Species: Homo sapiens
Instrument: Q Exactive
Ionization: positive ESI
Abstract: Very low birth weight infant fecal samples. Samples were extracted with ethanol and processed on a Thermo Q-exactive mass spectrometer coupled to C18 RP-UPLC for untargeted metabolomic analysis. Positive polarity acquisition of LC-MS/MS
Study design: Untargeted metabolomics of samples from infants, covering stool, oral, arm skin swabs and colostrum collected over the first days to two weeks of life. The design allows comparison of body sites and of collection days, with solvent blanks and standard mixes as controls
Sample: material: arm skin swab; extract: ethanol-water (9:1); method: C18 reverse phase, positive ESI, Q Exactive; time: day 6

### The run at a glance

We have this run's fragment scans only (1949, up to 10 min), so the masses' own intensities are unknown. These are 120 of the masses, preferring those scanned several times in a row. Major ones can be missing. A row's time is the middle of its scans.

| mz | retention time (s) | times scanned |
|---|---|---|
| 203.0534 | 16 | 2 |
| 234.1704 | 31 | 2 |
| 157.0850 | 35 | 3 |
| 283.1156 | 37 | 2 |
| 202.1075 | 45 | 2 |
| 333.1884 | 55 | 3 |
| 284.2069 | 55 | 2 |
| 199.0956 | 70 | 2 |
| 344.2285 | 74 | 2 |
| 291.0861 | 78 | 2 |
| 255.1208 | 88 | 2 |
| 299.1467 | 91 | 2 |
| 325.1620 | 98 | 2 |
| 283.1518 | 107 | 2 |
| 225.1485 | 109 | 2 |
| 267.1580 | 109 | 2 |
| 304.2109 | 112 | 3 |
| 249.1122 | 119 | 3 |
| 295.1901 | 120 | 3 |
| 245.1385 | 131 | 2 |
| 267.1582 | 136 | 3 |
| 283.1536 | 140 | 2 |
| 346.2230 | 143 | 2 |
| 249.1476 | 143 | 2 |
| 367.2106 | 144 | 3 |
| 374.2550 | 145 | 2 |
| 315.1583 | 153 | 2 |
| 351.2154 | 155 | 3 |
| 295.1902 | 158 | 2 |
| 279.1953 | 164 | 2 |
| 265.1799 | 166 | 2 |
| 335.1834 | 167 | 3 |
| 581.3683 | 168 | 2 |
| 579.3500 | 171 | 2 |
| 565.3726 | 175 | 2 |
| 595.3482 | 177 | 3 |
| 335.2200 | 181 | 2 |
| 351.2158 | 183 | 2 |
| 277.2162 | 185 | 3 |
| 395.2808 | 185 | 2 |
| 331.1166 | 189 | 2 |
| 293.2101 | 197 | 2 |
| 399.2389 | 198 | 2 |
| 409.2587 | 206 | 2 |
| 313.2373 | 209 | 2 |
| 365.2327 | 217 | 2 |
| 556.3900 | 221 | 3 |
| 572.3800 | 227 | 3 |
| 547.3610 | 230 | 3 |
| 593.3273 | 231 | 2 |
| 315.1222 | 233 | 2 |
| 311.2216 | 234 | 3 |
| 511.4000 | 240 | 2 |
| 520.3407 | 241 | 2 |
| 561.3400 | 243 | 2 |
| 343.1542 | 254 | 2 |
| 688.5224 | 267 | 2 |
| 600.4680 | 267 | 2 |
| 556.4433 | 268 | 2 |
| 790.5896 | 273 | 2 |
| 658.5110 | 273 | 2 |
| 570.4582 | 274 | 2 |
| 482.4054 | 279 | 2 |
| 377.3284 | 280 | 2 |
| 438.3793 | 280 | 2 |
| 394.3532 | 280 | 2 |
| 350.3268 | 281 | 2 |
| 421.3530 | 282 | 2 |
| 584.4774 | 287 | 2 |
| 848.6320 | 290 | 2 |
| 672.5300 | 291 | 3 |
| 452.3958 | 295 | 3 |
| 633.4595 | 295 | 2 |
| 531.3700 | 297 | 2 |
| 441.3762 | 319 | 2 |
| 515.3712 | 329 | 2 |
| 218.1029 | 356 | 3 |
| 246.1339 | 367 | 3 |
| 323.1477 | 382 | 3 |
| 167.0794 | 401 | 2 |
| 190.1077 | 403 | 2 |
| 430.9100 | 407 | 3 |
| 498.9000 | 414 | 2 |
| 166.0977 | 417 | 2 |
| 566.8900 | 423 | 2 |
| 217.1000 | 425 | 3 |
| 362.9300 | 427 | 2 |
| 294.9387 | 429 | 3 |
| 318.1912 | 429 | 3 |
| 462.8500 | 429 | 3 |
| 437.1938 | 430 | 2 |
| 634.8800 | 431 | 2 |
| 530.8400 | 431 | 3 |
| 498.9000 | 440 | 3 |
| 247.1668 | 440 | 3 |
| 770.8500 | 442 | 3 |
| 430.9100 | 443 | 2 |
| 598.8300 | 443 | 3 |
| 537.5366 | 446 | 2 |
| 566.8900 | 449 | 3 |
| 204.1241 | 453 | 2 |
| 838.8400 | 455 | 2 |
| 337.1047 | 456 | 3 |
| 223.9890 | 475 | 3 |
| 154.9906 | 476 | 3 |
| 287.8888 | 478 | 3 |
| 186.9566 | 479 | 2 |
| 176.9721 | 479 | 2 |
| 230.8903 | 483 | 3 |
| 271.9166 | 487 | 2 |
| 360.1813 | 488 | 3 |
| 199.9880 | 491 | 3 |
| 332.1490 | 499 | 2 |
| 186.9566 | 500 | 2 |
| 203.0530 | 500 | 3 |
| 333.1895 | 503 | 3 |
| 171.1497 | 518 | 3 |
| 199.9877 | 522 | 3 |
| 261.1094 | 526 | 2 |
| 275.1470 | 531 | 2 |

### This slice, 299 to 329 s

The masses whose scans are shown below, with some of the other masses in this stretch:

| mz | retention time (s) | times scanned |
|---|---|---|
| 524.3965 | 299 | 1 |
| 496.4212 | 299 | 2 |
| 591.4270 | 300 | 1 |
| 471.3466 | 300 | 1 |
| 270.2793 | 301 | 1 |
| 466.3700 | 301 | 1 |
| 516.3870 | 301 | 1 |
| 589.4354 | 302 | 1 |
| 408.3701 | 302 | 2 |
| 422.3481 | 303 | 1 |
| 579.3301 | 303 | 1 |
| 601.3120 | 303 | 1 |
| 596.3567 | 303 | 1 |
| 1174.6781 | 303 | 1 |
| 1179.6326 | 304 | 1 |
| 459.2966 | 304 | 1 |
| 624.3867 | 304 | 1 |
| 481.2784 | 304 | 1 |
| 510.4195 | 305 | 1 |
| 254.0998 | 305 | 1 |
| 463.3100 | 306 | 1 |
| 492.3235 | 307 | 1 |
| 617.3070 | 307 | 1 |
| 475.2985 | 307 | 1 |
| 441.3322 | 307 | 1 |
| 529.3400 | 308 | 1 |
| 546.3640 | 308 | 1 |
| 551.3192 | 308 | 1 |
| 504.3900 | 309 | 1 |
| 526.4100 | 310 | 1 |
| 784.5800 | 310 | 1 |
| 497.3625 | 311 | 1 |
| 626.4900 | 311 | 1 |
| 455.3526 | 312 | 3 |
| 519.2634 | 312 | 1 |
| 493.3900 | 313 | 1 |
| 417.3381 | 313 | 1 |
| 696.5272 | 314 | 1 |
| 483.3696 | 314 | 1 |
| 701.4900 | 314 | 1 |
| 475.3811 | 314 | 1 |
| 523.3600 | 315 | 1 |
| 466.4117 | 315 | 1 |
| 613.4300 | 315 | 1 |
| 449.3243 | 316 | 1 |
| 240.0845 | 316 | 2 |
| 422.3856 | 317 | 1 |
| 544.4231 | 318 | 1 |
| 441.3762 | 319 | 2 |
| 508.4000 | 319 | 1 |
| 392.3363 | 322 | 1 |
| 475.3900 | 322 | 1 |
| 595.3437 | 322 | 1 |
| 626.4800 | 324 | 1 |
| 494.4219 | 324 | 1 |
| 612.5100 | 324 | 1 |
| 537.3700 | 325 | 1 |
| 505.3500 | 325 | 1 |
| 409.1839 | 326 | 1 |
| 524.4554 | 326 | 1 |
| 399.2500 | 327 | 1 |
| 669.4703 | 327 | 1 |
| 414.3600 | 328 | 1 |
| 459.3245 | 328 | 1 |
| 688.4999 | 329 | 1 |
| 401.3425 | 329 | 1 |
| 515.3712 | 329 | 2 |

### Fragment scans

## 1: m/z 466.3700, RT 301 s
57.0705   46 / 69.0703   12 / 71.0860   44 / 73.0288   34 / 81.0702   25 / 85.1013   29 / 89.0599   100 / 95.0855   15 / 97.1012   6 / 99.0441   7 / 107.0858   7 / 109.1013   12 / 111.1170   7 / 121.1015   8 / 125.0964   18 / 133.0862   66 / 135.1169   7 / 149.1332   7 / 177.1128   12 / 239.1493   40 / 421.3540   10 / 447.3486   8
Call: Small ions: 149.1332 C11H17+, 135.1169 C10H15+, 125.0964 C8H13O+, 121.1015 C9H13+, 111.1170 C8H15+, 109.1013 C8H13+, 107.0858 C8H11+, 97.1012 C7H13+, 95.0855 C7H11+, 89.0599 C4H9O2+, 85.1013 C6H13+, 81.0702 C6H9+, 73.0288 C3H5O2+, 71.0860 C5H11+, 69.0703 C5H9+, 57.0705 C4H9+. Commonly read as 89.0599 (polyethylene glycol unit), though other structures fit. Formula: undetermined. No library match.

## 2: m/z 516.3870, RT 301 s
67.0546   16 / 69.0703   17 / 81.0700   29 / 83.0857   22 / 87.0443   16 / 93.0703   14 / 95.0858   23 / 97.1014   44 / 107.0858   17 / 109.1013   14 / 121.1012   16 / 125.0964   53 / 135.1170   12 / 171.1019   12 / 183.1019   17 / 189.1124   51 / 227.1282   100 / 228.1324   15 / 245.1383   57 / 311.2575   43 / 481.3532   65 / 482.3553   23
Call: Tentative composition C28H54NO7+.
Annotated peaks: m/z 481.3532 C28H49O6+ (loss of H2O + NH3) | m/z 311.2575 C19H35O3+ | m/z 245.1383 C12H21O5+ | m/z 227.1282 C12H19O4+ | m/z 189.1124 C9H17O4+ | m/z 183.1019 C10H15O3+ | m/z 171.1019 C9H15O3+ | m/z 135.1170 C10H15+ | m/z 125.0964 C8H13O+ | m/z 121.1012 C9H13+ | m/z 109.1013 C8H13+ | m/z 107.0858 C8H11+ | m/z 97.1014 C7H13+ | m/z 95.0858 C7H11+ | m/z 93.0703 C7H9+ | m/z 87.0443 C4H7O2+ | m/z 83.0857 C6H11+ | m/z 81.0700 C6H9+ | m/z 69.0703 C5H9+ | m/z 67.0546 C5H7+

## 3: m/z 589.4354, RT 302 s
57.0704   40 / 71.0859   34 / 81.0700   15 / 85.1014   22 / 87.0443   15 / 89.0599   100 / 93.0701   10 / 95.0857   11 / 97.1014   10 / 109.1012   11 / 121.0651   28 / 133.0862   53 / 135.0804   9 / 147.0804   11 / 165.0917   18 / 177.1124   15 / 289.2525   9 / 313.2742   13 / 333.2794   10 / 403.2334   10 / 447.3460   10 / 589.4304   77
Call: Small ions: 121.0651 C8H9O+, 109.1012 C8H13+, 97.1014 C7H13+, 95.0857 C7H11+, 93.0701 C7H9+, 89.0599 C4H9O2+, 87.0443 C4H7O2+, 85.1014 C6H13+, 81.0700 C6H9+, 71.0859 C5H11+, 57.0704 C4H9+. Commonly read as 89.0599 (polyethylene glycol unit), though other structures fit. Formula: undetermined. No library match.

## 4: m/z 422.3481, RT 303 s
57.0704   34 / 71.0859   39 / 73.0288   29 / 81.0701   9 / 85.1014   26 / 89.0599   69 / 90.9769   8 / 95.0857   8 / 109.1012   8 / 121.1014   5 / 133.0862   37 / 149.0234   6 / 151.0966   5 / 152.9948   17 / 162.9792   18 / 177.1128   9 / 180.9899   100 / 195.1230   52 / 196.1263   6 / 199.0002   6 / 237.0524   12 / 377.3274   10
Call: C22H48NO6+; most likely C22H44O6 as [M+NH4]+. No structure assigned. A better scan would help confirm this. Confidence 0.86.
Annotated peaks: m/z 377.3274 C21H45O5+ (loss of CH3NO) | m/z 195.1230 C8H19O5+ | m/z 151.0966 C6H15O4+ | m/z 121.1014 C9H13+ | m/z 109.1012 C8H13+ | m/z 95.0857 C7H11+ | m/z 85.1014 C6H13+ | m/z 81.0701 C6H9+ | m/z 73.0288 C3H5O2+ | m/z 71.0859 C5H11+ | m/z 57.0704 C4H9+

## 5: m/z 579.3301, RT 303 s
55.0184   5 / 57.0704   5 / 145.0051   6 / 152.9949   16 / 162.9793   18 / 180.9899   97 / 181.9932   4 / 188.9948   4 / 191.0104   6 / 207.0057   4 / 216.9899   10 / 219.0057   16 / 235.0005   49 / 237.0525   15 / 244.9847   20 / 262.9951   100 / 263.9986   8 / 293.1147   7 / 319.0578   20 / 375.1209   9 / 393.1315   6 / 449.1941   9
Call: Tentative composition C28H52O10P+. Confidence 0.67.
Annotated peaks: m/z 449.1941 C20H34O9P+ (loss of C8H18O) | m/z 393.1315 C16H26O9P+ (loss of C12H26O) | m/z 293.1147 C12H22O6P+ | m/z 262.9951 C8H8O8P+ | m/z 244.9847 C8H6O7P+ | m/z 237.0525 C8H14O6P+ | m/z 235.0005 C7H8O7P+ | m/z 219.0057 C7H8O6P+ | m/z 216.9899 C7H6O6P+ | m/z 207.0057 C6H8O6P+ | m/z 191.0104 C6H8O5P+ | m/z 188.9948 C6H6O5P+ | m/z 180.9899 C4H6O6P+ | m/z 162.9793 C4H4O5P+ | m/z 152.9949 C3H6O5P+ | m/z 145.0051 C5H6O3P+ | m/z 57.0704 C4H9+ | m/z 55.0184 C3H3O+

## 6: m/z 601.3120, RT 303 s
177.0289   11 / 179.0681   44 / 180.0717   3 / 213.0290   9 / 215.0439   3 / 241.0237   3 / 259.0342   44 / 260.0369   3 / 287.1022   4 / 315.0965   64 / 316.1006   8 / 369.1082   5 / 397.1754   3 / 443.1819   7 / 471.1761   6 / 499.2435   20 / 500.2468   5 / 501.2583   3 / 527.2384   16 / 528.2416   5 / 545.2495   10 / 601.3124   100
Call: C28H51NaO10P+; most likely C28H51O10P as [M+Na]+. No structure assigned. Confidence 0.84.
Annotated peaks: m/z 601.3124 C28H51NaO10P+ (precursor) | m/z 545.2495 C24H43NaO10P+ (loss of C4H8) | m/z 527.2384 C24H41NaO9P+ (loss of C4H10O) | m/z 501.2583 C23H43NaO8P+ (loss of C5H8O2) | m/z 471.1761 C20H33NaO9P+ (loss of C8H18O) | m/z 443.1819 C19H33NaO8P+ (loss of C9H18O2) | m/z 397.1754 C18H31NaO6P+ | m/z 369.1082 C15H23NaO7P+ | m/z 315.0965 C12H21NaO6P+ | m/z 287.1022 C11H21NaO5P+ | m/z 259.0342 C8H13NaO6P+ | m/z 241.0237 C8H11NaO5P+ | m/z 215.0439 C7H13NaO4P+ | m/z 213.0290 C7H11NaO4P+ | m/z 179.0681 C8H12NaO3+ | m/z 177.0289 C4H11NaO4P+

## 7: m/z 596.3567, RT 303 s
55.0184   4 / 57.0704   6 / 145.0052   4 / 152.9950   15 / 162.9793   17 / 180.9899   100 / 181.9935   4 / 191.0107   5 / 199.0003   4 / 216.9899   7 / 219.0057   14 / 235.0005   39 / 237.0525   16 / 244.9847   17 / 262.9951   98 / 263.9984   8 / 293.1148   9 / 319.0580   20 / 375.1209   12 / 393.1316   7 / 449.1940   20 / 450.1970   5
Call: Comes out with scan 6, and the two masses fit one molecule, C28H51O10P, as [M+Na]+ there and [M+NH4]+ here. The ion is then C28H55NO10P+.
Annotated peaks: m/z 319.0580 C12H16O8P+ | m/z 293.1148 C12H22O6P+ | m/z 262.9951 C8H8O8P+ | m/z 244.9847 C8H6O7P+ | m/z 237.0525 C8H14O6P+ | m/z 235.0005 C7H8O7P+ | m/z 219.0057 C7H8O6P+ | m/z 216.9899 C7H6O6P+ | m/z 191.0107 C6H8O5P+ | m/z 180.9899 C4H6O6P+ | m/z 162.9793 C4H4O5P+ | m/z 152.9950 C3H6O5P+ | m/z 57.0704 C4H9+ | m/z 55.0184 C3H3O+

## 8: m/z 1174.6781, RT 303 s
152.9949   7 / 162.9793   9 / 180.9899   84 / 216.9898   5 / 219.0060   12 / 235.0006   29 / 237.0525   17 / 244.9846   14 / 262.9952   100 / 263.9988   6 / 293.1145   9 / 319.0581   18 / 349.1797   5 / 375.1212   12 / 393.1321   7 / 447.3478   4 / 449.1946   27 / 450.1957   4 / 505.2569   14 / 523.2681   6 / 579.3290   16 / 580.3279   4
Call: C56H106NO20P2+; most likely C28H51O10P as [2M+NH4]+. No structure assigned. Another ion of the same compound would help confirm this. Confidence 0.78.
Annotated peaks: m/z 319.0581 C12H16O8P+ | m/z 293.1145 C12H22O6P+ | m/z 262.9952 C8H8O8P+ | m/z 244.9846 C8H6O7P+ | m/z 237.0525 C8H14O6P+ | m/z 235.0006 C7H8O7P+ | m/z 219.0060 C7H8O6P+ | m/z 216.9898 C7H6O6P+ | m/z 180.9899 C4H6O6P+ | m/z 162.9793 C4H4O5P+ | m/z 152.9949 C3H6O5P+

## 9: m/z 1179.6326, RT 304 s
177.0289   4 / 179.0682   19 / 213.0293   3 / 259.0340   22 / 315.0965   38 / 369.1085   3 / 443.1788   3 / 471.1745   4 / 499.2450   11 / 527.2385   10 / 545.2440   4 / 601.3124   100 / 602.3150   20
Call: Appears at about the same time as scan 6, and the two masses fit one molecule, C28H51O10P, as [M+Na]+ there and [2M+Na]+ here. So this ion is probably C56H102NaO20P2+.

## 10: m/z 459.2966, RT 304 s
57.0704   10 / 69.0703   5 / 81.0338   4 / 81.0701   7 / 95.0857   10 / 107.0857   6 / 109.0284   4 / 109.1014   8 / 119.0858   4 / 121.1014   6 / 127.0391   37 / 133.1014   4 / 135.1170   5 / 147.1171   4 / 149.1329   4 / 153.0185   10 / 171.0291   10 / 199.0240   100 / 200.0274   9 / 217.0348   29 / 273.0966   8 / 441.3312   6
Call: C24H43O8+; most likely C24H42O8 as [M+H]+. No structure assigned. Confidence 0.87. Likely class: Carboxylic acids and derivatives. A better scan would help confirm this.
Annotated peaks: m/z 273.0966 C12H17O7+ (loss of C12H26O) | m/z 217.0348 C8H9O7+ | m/z 199.0240 C8H7O6+ | m/z 171.0291 C7H7O5+ | m/z 153.0185 C7H5O4+ | m/z 149.1329 C11H17+ | m/z 147.1171 C11H15+ | m/z 135.1170 C10H15+ | m/z 127.0391 C6H7O3+ | m/z 121.1014 C9H13+ | m/z 109.1014 C8H13+ | m/z 107.0857 C8H11+ | m/z 95.0857 C7H11+ | m/z 81.0701 C6H9+ | m/z 81.0338 C5H5O+ | m/z 69.0703 C5H9+ | m/z 57.0704 C4H9+
Ranked candidates for C24H42O8 [M+H]+: tetrabutyl butane-1,2,3,4-tetracarboxylate, CCCCOC(=O)CC(C(=O)OCCCC)C(CC(=O)OCCCC)C(=O)OCCCC: 0.30 | tetrakis(2-methylpropyl) butane-1,2,3,4-tetracarboxylate, CC(C)COC(=O)CC(C(=O)OCC(C)C)C(CC(=O)OCC(C)C)C(=O)OCC(C)C: 0.10 | tetrabutan-2-yl butane-1,2,3,4-tetracarboxylate, CCC(C)OC(=O)CC(C(=O)OC(C)CC)C(CC(=O)OC(C)CC)C(=O)OC(C)CC: 0.04 | tetratert-butyl butane-1,2,3,4-tetracarboxylate, CC(C)(C)OC(=O)CC(C(=O)OC(C)(C)C)C(CC(=O)OC(C)(C)C)C(=O)OC(C)(C)C: 0.03 | something else: 0.53

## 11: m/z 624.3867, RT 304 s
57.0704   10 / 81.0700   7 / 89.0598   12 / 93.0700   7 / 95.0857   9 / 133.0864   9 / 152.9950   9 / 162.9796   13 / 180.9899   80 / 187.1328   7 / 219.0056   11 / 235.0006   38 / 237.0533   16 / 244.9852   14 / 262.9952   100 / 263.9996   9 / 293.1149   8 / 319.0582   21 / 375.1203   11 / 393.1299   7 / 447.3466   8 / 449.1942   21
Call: Tentative composition C30H59NO10P+. Confidence 0.67.
Annotated peaks: m/z 447.3466 C28H47O4+ | m/z 319.0582 C12H16O8P+ | m/z 293.1149 C12H22O6P+ | m/z 262.9952 C8H8O8P+ | m/z 244.9852 C8H6O7P+ | m/z 237.0533 C8H14O6P+ | m/z 235.0006 C7H8O7P+ | m/z 219.0056 C7H8O6P+ | m/z 187.1328 C10H19O3+ | m/z 180.9899 C4H6O6P+ | m/z 162.9796 C4H4O5P+ | m/z 152.9950 C3H6O5P+ | m/z 133.0864 C6H13O3+ | m/z 95.0857 C7H11+ | m/z 93.0700 C7H9+ | m/z 89.0598 C4H9O2+ | m/z 81.0700 C6H9+ | m/z 57.0704 C4H9+

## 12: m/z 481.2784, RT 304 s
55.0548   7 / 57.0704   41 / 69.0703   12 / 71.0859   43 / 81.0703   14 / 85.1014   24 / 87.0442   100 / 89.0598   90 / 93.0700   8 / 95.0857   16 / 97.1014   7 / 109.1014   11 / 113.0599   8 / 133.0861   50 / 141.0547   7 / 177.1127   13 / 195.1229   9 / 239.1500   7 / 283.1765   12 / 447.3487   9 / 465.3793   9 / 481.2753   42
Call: Comes out with scan 10, and together they fit one molecule, C24H42O8, as [M+H]+ there and [M+Na]+ here. The ion is then C24H42NaO8+.
Annotated peaks: m/z 481.2753 C24H42NaO8+ (precursor) | m/z 283.1765 C12H27O7+ (loss of C12H15NaO) | m/z 239.1500 C10H23O6+ | m/z 195.1229 C8H19O5+ | m/z 177.1127 C8H17O4+ | m/z 141.0547 C7H9O3+ | m/z 133.0861 C6H13O3+ | m/z 113.0599 C6H9O2+ | m/z 109.1014 C8H13+ | m/z 97.1014 C7H13+ | m/z 95.0857 C7H11+ | m/z 93.0700 C7H9+ | m/z 89.0598 C4H9O2+ | m/z 87.0442 C4H7O2+ | m/z 85.1014 C6H13+ | m/z 81.0703 C6H9+ | m/z 71.0859 C5H11+ | m/z 69.0703 C5H9+ | m/z 57.0704 C4H9+ | m/z 55.0548 C4H7+

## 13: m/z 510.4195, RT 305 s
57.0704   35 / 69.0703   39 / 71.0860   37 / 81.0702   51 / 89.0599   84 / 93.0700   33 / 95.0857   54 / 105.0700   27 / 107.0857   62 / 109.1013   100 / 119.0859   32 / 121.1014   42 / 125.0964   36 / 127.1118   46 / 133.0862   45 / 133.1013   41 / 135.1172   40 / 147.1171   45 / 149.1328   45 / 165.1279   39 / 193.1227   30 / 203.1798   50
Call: Small ions: 165.1279 C11H17O+, 149.1328 C11H17+, 147.1171 C11H15+, 135.1172 C10H15+, 133.1013 C10H13+, 121.1014 C9H13+, 119.0859 C9H11+, 109.1013 C8H13+, 107.0857 C8H11+, 105.0700 C8H9+, 95.0857 C7H11+, 93.0700 C7H9+, 89.0599 C4H9O2+, 81.0702 C6H9+, 71.0860 C5H11+, 69.0703 C5H9+, 57.0704 C4H9+. Commonly read as 89.0599 (polyethylene glycol unit), though other structures fit. Formula: undetermined. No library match.

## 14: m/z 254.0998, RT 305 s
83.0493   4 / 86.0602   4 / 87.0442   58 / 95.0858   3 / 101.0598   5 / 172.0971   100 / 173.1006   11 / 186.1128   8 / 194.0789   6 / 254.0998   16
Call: [M+Na]+ of C10H17NO5; best candidate, uncertain: 2-[acetyl(2-acetyloxyethyl)amino]ethyl acetate, CC(=O)OCCN(CCOC(C)=O)C(C)=O. Confidence 0.64.
Annotated peaks: m/z 254.0998 C10H17NNaO5+ (precursor) | m/z 194.0789 C8H13NNaO3+ (loss of C2H4O2) | m/z 186.1128 C9H16NO3+ (loss of CHNaO2) | m/z 172.0971 C8H14NO3+ (loss of C2H3NaO2) | m/z 101.0598 C5H9O2+ (loss of C5H8NNaO3) | m/z 87.0442 C4H7O2+ (loss of C6H10NNaO3)
Ranked candidates for C10H17NO5 [M+Na]+: 2-[acetyl(2-acetyloxyethyl)amino]ethyl acetate, CC(=O)OCCN(CCOC(C)=O)C(C)=O: 0.64 | something else: 0.36

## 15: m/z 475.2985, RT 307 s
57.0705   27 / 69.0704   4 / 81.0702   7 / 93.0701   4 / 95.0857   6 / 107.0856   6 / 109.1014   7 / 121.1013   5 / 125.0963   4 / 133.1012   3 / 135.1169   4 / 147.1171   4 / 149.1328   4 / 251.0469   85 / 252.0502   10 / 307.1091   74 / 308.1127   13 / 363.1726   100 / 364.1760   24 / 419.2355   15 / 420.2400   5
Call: [M+H]+ of C28H43O4P; best candidate, uncertain: bis(2,4-ditert-butylphenyl) hydrogen phosphate, CC(C)(C)c1ccc(OP(=O)(O)Oc2ccc(C(C)(C)C)cc2C(C)(C)C)c(C(C)(C)C)c1. Confidence 0.55. Likely class: Organic phosphoric acids and derivatives.
Annotated peaks: m/z 419.2355 C24H36O4P+ (loss of C4H8) | m/z 363.1726 C20H28O4P+ (loss of C8H16) | m/z 307.1091 C16H20O4P+ (loss of C12H24) | m/z 251.0469 C12H12O4P+ | m/z 147.1171 C11H15+ | m/z 121.1013 C9H13+ | m/z 109.1014 C8H13+ | m/z 107.0856 C8H11+ | m/z 95.0857 C7H11+ | m/z 81.0702 C6H9+ | m/z 57.0705 C4H9+
Ranked candidates for C28H43O4P [M+H]+: bis(2,4-ditert-butylphenyl) hydrogen phosphate, CC(C)(C)c1ccc(OP(=O)(O)Oc2ccc(C(C)(C)C)cc2C(C)(C)C)c(C(C)(C)C)c1: 0.55 | something else: 0.45

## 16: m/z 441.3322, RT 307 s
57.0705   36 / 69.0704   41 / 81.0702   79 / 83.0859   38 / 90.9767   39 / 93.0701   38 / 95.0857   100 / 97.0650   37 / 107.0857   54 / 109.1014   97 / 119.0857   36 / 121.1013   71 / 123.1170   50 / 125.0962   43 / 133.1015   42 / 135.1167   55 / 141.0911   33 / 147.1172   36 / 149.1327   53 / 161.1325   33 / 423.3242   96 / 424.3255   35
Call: Formula C24H44N2O5 ([M+H]+), rings plus double bonds: 4. No structure assigned.
Annotated peaks: m/z 423.3242 C24H43N2O4+ (loss of H2O) | m/z 161.1325 C12H17+ | m/z 149.1327 C11H17+ | m/z 147.1172 C11H15+ | m/z 141.0911 C8H13O2+ | m/z 135.1167 C10H15+ | m/z 133.1015 C10H13+ | m/z 125.0962 C8H13O+ | m/z 123.1170 C9H15+ | m/z 121.1013 C9H13+ | m/z 119.0857 C9H11+ | m/z 109.1014 C8H13+ | m/z 107.0857 C8H11+ | m/z 97.0650 C6H9O+ | m/z 95.0857 C7H11+ | m/z 93.0701 C7H9+ | m/z 83.0859 C6H11+ | m/z 81.0702 C6H9+ | m/z 69.0704 C5H9+ | m/z 57.0705 C4H9+

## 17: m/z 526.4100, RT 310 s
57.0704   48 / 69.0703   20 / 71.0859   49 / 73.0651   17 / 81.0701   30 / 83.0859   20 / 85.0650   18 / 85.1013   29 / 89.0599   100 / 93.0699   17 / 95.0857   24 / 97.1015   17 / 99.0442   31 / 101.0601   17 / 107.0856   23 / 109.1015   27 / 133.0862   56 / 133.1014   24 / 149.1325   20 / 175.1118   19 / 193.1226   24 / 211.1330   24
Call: C30H56NO6+; most likely C30H52O6 as [M+NH4]+. No structure assigned. Confidence 0.99.
Annotated peaks: m/z 211.1330 C12H19O3+ | m/z 193.1226 C12H17O2+ | m/z 175.1118 C12H15O+ | m/z 149.1325 C11H17+ | m/z 133.1014 C10H13+ | m/z 109.1015 C8H13+ | m/z 107.0856 C8H11+ | m/z 101.0601 C5H9O2+ | m/z 99.0442 C5H7O2+ | m/z 97.1015 C7H13+ | m/z 95.0857 C7H11+ | m/z 93.0699 C7H9+ | m/z 85.1013 C6H13+ | m/z 85.0650 C5H9O+ | m/z 83.0859 C6H11+ | m/z 81.0701 C6H9+ | m/z 73.0651 C4H9O+ | m/z 71.0859 C5H11+ | m/z 69.0703 C5H9+ | m/z 57.0704 C4H9+

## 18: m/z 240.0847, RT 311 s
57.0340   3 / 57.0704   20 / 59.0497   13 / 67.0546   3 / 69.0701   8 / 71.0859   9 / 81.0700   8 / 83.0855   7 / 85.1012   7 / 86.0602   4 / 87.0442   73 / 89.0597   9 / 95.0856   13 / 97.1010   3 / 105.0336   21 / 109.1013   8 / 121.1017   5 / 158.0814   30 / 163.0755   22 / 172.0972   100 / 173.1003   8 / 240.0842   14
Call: Small ions: 89.0597 C4H9O2+, 87.0442 C4H7O2+, 85.1012 C6H13+, 83.0855 C6H11+, 81.0700 C6H9+, 71.0859 C5H11+, 69.0701 C5H9+, 59.0497 C3H7O+, 57.0704 C4H9+. Formula: undetermined. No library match.

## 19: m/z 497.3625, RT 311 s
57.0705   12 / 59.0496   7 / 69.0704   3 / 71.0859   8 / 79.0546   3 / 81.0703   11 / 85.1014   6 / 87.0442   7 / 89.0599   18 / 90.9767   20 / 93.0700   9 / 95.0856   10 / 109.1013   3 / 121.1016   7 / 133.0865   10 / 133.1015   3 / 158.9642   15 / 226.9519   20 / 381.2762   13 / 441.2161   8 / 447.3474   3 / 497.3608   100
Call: Small ions: 133.1015 C10H13+, 133.0865 C6H13O3+, 121.1016 C9H13+, 109.1013 C8H13+, 95.0856 C7H11+, 93.0700 C7H9+, 89.0599 C4H9O2+, 87.0442 C4H7O2+, 85.1014 C6H13+, 81.0703 C6H9+, 79.0546 C6H7+, 71.0859 C5H11+, 69.0704 C5H9+, 59.0496 C3H7O+, 57.0705 C4H9+. Commonly read as 133.0865 (polyethylene glycol unit), 89.0599 (polyethylene glycol unit), though other structures fit. Formula: undetermined. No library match.

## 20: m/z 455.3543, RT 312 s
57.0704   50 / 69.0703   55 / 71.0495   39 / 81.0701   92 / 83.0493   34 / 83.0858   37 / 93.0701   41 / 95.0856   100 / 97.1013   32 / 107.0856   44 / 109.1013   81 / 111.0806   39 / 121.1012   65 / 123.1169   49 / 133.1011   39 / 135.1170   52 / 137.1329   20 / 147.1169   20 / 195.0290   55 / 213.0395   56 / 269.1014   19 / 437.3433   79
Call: Ion formula C30H47O3+; adduct and structure open. A better scan would help confirm this. Confidence 0.94.
Annotated peaks: m/z 437.3433 C30H45O2+ (loss of H2O) | m/z 147.1169 C11H15+ | m/z 137.1329 C10H17+ | m/z 135.1170 C10H15+ | m/z 133.1011 C10H13+ | m/z 123.1169 C9H15+ | m/z 121.1012 C9H13+ | m/z 111.0806 C7H11O+ | m/z 109.1013 C8H13+ | m/z 107.0856 C8H11+ | m/z 97.1013 C7H13+ | m/z 95.0856 C7H11+ | m/z 93.0701 C7H9+ | m/z 83.0858 C6H11+ | m/z 83.0493 C5H7O+ | m/z 81.0701 C6H9+ | m/z 71.0495 C4H7O+ | m/z 69.0703 C5H9+ | m/z 57.0704 C4H9+

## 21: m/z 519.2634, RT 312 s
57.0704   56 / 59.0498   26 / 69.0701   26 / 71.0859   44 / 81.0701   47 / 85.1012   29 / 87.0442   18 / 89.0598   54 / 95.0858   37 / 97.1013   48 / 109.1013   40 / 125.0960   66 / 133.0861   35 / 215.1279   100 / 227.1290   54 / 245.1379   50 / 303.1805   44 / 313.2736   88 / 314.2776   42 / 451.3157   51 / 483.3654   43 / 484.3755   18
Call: Appears at about the same time as scan 15, and the two masses fit one molecule, C28H43O4P, as [M+H]+ there and [M+2Na-H]+ here. Without that clue: Small ions: 109.1013 C8H13+, 97.1013 C7H13+, 95.0858 C7H11+, 89.0598 C4H9O2+, 87.0442 C4H7O2+, 85.1012 C6H13+, 81.0701 C6H9+, 71.0859 C5H11+, 69.0701 C5H9+, 59.0498 C3H7O+, 57.0704 C4H9+. Commonly read as 89.0598 (polyethylene glycol unit), though other structures fit. Formula candidates: C25H43O9S+, score 0.15. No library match.

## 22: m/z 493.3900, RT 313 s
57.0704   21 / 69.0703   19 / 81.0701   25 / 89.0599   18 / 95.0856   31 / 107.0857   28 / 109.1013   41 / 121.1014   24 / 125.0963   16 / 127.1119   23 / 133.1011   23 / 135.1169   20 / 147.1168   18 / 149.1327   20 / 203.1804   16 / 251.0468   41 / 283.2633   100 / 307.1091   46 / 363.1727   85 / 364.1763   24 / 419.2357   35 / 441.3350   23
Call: Small ions: 149.1327 C11H17+, 147.1168 C11H15+, 135.1169 C10H15+, 133.1011 C10H13+, 121.1014 C9H13+, 109.1013 C8H13+, 107.0857 C8H11+, 95.0856 C7H11+, 89.0599 C4H9O2+, 81.0701 C6H9+, 69.0703 C5H9+, 57.0704 C4H9+. Commonly read as 89.0599 (polyethylene glycol unit), though other structures fit. Formula: undetermined. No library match.

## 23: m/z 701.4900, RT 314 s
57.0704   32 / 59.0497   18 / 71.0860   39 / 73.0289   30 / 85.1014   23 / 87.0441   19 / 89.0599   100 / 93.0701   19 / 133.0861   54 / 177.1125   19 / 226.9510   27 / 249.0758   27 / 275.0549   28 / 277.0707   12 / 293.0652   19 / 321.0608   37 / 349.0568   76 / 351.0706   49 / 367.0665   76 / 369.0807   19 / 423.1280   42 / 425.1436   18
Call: Small ions: 93.0701 C7H9+, 89.0599 C4H9O2+, 87.0441 C4H7O2+, 85.1014 C6H13+, 73.0289 C3H5O2+, 71.0860 C5H11+, 59.0497 C3H7O+, 57.0704 C4H9+. Commonly read as 89.0599 (polyethylene glycol unit), though other structures fit. Formula: undetermined. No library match.

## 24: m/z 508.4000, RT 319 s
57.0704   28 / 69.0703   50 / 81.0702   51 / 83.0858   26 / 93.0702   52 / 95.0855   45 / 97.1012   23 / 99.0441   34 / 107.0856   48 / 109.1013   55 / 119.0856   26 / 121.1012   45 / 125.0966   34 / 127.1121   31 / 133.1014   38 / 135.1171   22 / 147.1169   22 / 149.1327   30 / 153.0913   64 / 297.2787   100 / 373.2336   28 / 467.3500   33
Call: C30H54NO5+; most likely C30H50O5 as [M+NH4]+. No structure assigned. Confidence 0.94.
Annotated peaks: m/z 297.2787 C19H37O2+ | m/z 153.0913 C9H13O2+ | m/z 149.1327 C11H17+ | m/z 147.1169 C11H15+ | m/z 135.1171 C10H15+ | m/z 133.1014 C10H13+ | m/z 127.1121 C8H15O+ | m/z 125.0966 C8H13O+ | m/z 121.1012 C9H13+ | m/z 119.0856 C9H11+ | m/z 109.1013 C8H13+ | m/z 107.0856 C8H11+ | m/z 99.0441 C5H7O2+ | m/z 97.1012 C7H13+ | m/z 95.0855 C7H11+ | m/z 93.0702 C7H9+ | m/z 83.0858 C6H11+ | m/z 81.0702 C6H9+ | m/z 69.0703 C5H9+ | m/z 57.0704 C4H9+

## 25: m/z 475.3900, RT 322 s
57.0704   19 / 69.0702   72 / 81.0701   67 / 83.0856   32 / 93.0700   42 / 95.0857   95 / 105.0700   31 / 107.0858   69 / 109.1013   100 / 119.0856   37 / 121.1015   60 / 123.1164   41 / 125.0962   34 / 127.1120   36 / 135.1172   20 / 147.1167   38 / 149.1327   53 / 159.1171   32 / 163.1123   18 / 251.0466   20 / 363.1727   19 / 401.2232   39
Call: Formula candidates: C29H51N2O3+, score 0.70. The first would be C29H50N2O3 as [M+H]+. Under C29H51N2O3+: fragments: 163.1123 C11H15O+, 159.1171 C12H15+, 149.1327 C11H17+, 147.1167 C11H15+, 135.1172 C10H15+, 127.1120 C8H15O+, 125.0962 C8H13O+, 123.1164 C9H15+, 121.1015 C9H13+, 119.0856 C9H11+, 109.1013 C8H13+, 107.0858 C8H11+, 105.0700 C8H9+, 95.0857 C7H11+, 93.0700 C7H9+, 83.0856 C6H11+, 81.0701 C6H9+, 69.0702 C5H9+, 57.0704 C4H9+. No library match.

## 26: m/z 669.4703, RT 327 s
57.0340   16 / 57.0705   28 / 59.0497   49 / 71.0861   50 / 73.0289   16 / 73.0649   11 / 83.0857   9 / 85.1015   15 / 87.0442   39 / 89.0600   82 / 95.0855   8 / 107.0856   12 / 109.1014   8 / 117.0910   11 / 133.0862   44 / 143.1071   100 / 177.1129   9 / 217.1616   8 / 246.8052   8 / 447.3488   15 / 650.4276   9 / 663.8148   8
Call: Small ions: 143.1071 C8H15O2+, 109.1014 C8H13+, 107.0856 C8H11+, 95.0855 C7H11+, 89.0600 C4H9O2+, 87.0442 C4H7O2+, 85.1015 C6H13+, 83.0857 C6H11+, 73.0289 C3H5O2+, 71.0861 C5H11+, 59.0497 C3H7O+, 57.0705 C4H9+, 57.0340 C3H5O+. Commonly read as 89.0600 (polyethylene glycol unit), though other structures fit. Formula: undetermined. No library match.

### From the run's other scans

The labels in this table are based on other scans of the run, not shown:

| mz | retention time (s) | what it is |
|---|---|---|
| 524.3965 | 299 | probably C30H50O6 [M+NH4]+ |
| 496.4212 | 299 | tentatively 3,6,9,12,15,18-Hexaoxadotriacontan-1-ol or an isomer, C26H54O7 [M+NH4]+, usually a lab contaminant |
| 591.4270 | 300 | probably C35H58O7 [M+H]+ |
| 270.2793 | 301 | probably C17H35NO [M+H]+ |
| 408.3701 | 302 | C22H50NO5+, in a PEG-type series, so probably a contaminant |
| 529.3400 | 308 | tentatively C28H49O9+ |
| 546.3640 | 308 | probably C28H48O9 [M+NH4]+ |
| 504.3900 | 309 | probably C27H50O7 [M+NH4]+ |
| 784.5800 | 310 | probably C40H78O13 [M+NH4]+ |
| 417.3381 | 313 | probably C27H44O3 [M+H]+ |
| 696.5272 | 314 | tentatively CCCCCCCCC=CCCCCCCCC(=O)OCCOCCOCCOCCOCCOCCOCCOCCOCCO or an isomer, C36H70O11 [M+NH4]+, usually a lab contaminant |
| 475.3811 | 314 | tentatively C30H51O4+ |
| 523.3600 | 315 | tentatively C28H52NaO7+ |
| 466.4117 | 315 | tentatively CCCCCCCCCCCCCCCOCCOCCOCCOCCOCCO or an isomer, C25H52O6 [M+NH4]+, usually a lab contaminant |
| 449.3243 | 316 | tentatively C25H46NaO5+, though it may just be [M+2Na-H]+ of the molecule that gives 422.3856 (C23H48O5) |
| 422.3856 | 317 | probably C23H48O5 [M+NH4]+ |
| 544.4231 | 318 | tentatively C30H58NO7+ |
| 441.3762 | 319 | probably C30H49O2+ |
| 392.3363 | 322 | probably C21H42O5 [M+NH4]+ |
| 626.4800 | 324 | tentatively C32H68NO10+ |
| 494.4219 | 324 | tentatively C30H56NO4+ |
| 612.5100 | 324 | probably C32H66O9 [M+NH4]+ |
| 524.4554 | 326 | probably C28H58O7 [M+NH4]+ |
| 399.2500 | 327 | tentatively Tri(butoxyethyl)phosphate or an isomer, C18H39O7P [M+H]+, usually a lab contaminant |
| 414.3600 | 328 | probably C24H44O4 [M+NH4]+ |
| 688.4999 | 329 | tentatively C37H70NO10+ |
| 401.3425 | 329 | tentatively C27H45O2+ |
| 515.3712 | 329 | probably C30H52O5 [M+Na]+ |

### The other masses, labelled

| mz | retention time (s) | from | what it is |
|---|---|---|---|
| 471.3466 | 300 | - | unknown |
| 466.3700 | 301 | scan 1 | unknown |
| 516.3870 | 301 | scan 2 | tentatively C28H54NO7+ |
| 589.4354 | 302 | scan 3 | unknown |
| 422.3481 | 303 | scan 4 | probably C22H44O6 [M+NH4]+ |
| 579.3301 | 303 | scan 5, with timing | probably [M+H]+ of the molecule that gives 601.3120 (C28H51O10P) |
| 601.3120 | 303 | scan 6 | probably C28H51O10P [M+Na]+ |
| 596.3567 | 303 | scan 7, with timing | probably [M+NH4]+ of the molecule that gives 601.3120 (C28H51O10P) |
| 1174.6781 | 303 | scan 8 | probably C28H51O10P [2M+NH4]+ |
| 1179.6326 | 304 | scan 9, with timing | probably [2M+Na]+ of the molecule that gives 601.3120 (C28H51O10P) |
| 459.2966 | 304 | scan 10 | probably C24H42O8 [M+H]+ |
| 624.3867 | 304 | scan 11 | tentatively C30H59NO10P+ |
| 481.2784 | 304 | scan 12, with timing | probably [M+Na]+ of the molecule that gives 459.2966 (C24H42O8) |
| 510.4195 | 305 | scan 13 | unknown |
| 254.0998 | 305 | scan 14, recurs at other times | tentatively 2-[acetyl(2-acetyloxyethyl)amino]ethyl acetate, C10H17NO5 [M+Na]+, usually a lab contaminant (perhaps background, or a peak's tail) |
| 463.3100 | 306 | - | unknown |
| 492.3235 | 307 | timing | probably [M+NH4]+ of the molecule that gives 475.2985 (C28H43O4P), usually a lab contaminant |
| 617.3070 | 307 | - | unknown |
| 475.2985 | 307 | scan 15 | tentatively bis(2,4-ditert-butylphenyl) hydrogen phosphate, C28H43O4P [M+H]+, usually a lab contaminant |
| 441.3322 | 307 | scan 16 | probably C24H44N2O5 [M+H]+ |
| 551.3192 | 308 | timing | probably [M+Na]+ of the molecule that gives 546.3640 (C28H48O9) |
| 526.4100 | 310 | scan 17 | probably C30H52O6 [M+NH4]+ |
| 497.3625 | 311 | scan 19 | unknown |
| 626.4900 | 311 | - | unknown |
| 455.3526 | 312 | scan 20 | probably C30H47O3+ |
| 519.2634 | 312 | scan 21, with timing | probably [M+2Na-H]+ of the molecule that gives 475.2985 (C28H43O4P), usually a lab contaminant |
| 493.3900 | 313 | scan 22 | unknown |
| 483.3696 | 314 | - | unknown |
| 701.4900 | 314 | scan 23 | unknown |
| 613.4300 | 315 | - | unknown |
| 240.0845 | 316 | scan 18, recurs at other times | unknown (perhaps background, or a peak's tail) |
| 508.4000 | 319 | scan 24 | probably C30H50O5 [M+NH4]+ |
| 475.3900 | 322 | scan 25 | unknown |
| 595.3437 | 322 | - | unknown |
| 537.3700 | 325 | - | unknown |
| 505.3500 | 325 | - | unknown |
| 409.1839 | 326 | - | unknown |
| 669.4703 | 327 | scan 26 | unknown |
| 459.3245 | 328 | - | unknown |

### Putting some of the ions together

- At 303 s, 4 masses probably come from one molecule, C28H51O10P: 601.3120 [M+Na]+, 579.3301 [M+H]+, 596.3567 [M+NH4]+ and 1179.6326 [2M+Na]+.
- At 304 s, 2 masses probably come from one molecule, C24H42O8: 459.2966 [M+H]+ and 481.2784 [M+Na]+.
- At 307 s, 3 masses probably come from one molecule, tentatively bis(2,4-ditert-butylphenyl) hydrogen phosphate (C28H43O4P), usually a lab contaminant: 475.2985 [M+H]+, 492.3235 [M+NH4]+ and 519.2634 [M+2Na-H]+.
- At 308 s, 2 masses probably come from one molecule, C28H48O9: 546.3640 [M+NH4]+ and 551.3192 [M+Na]+.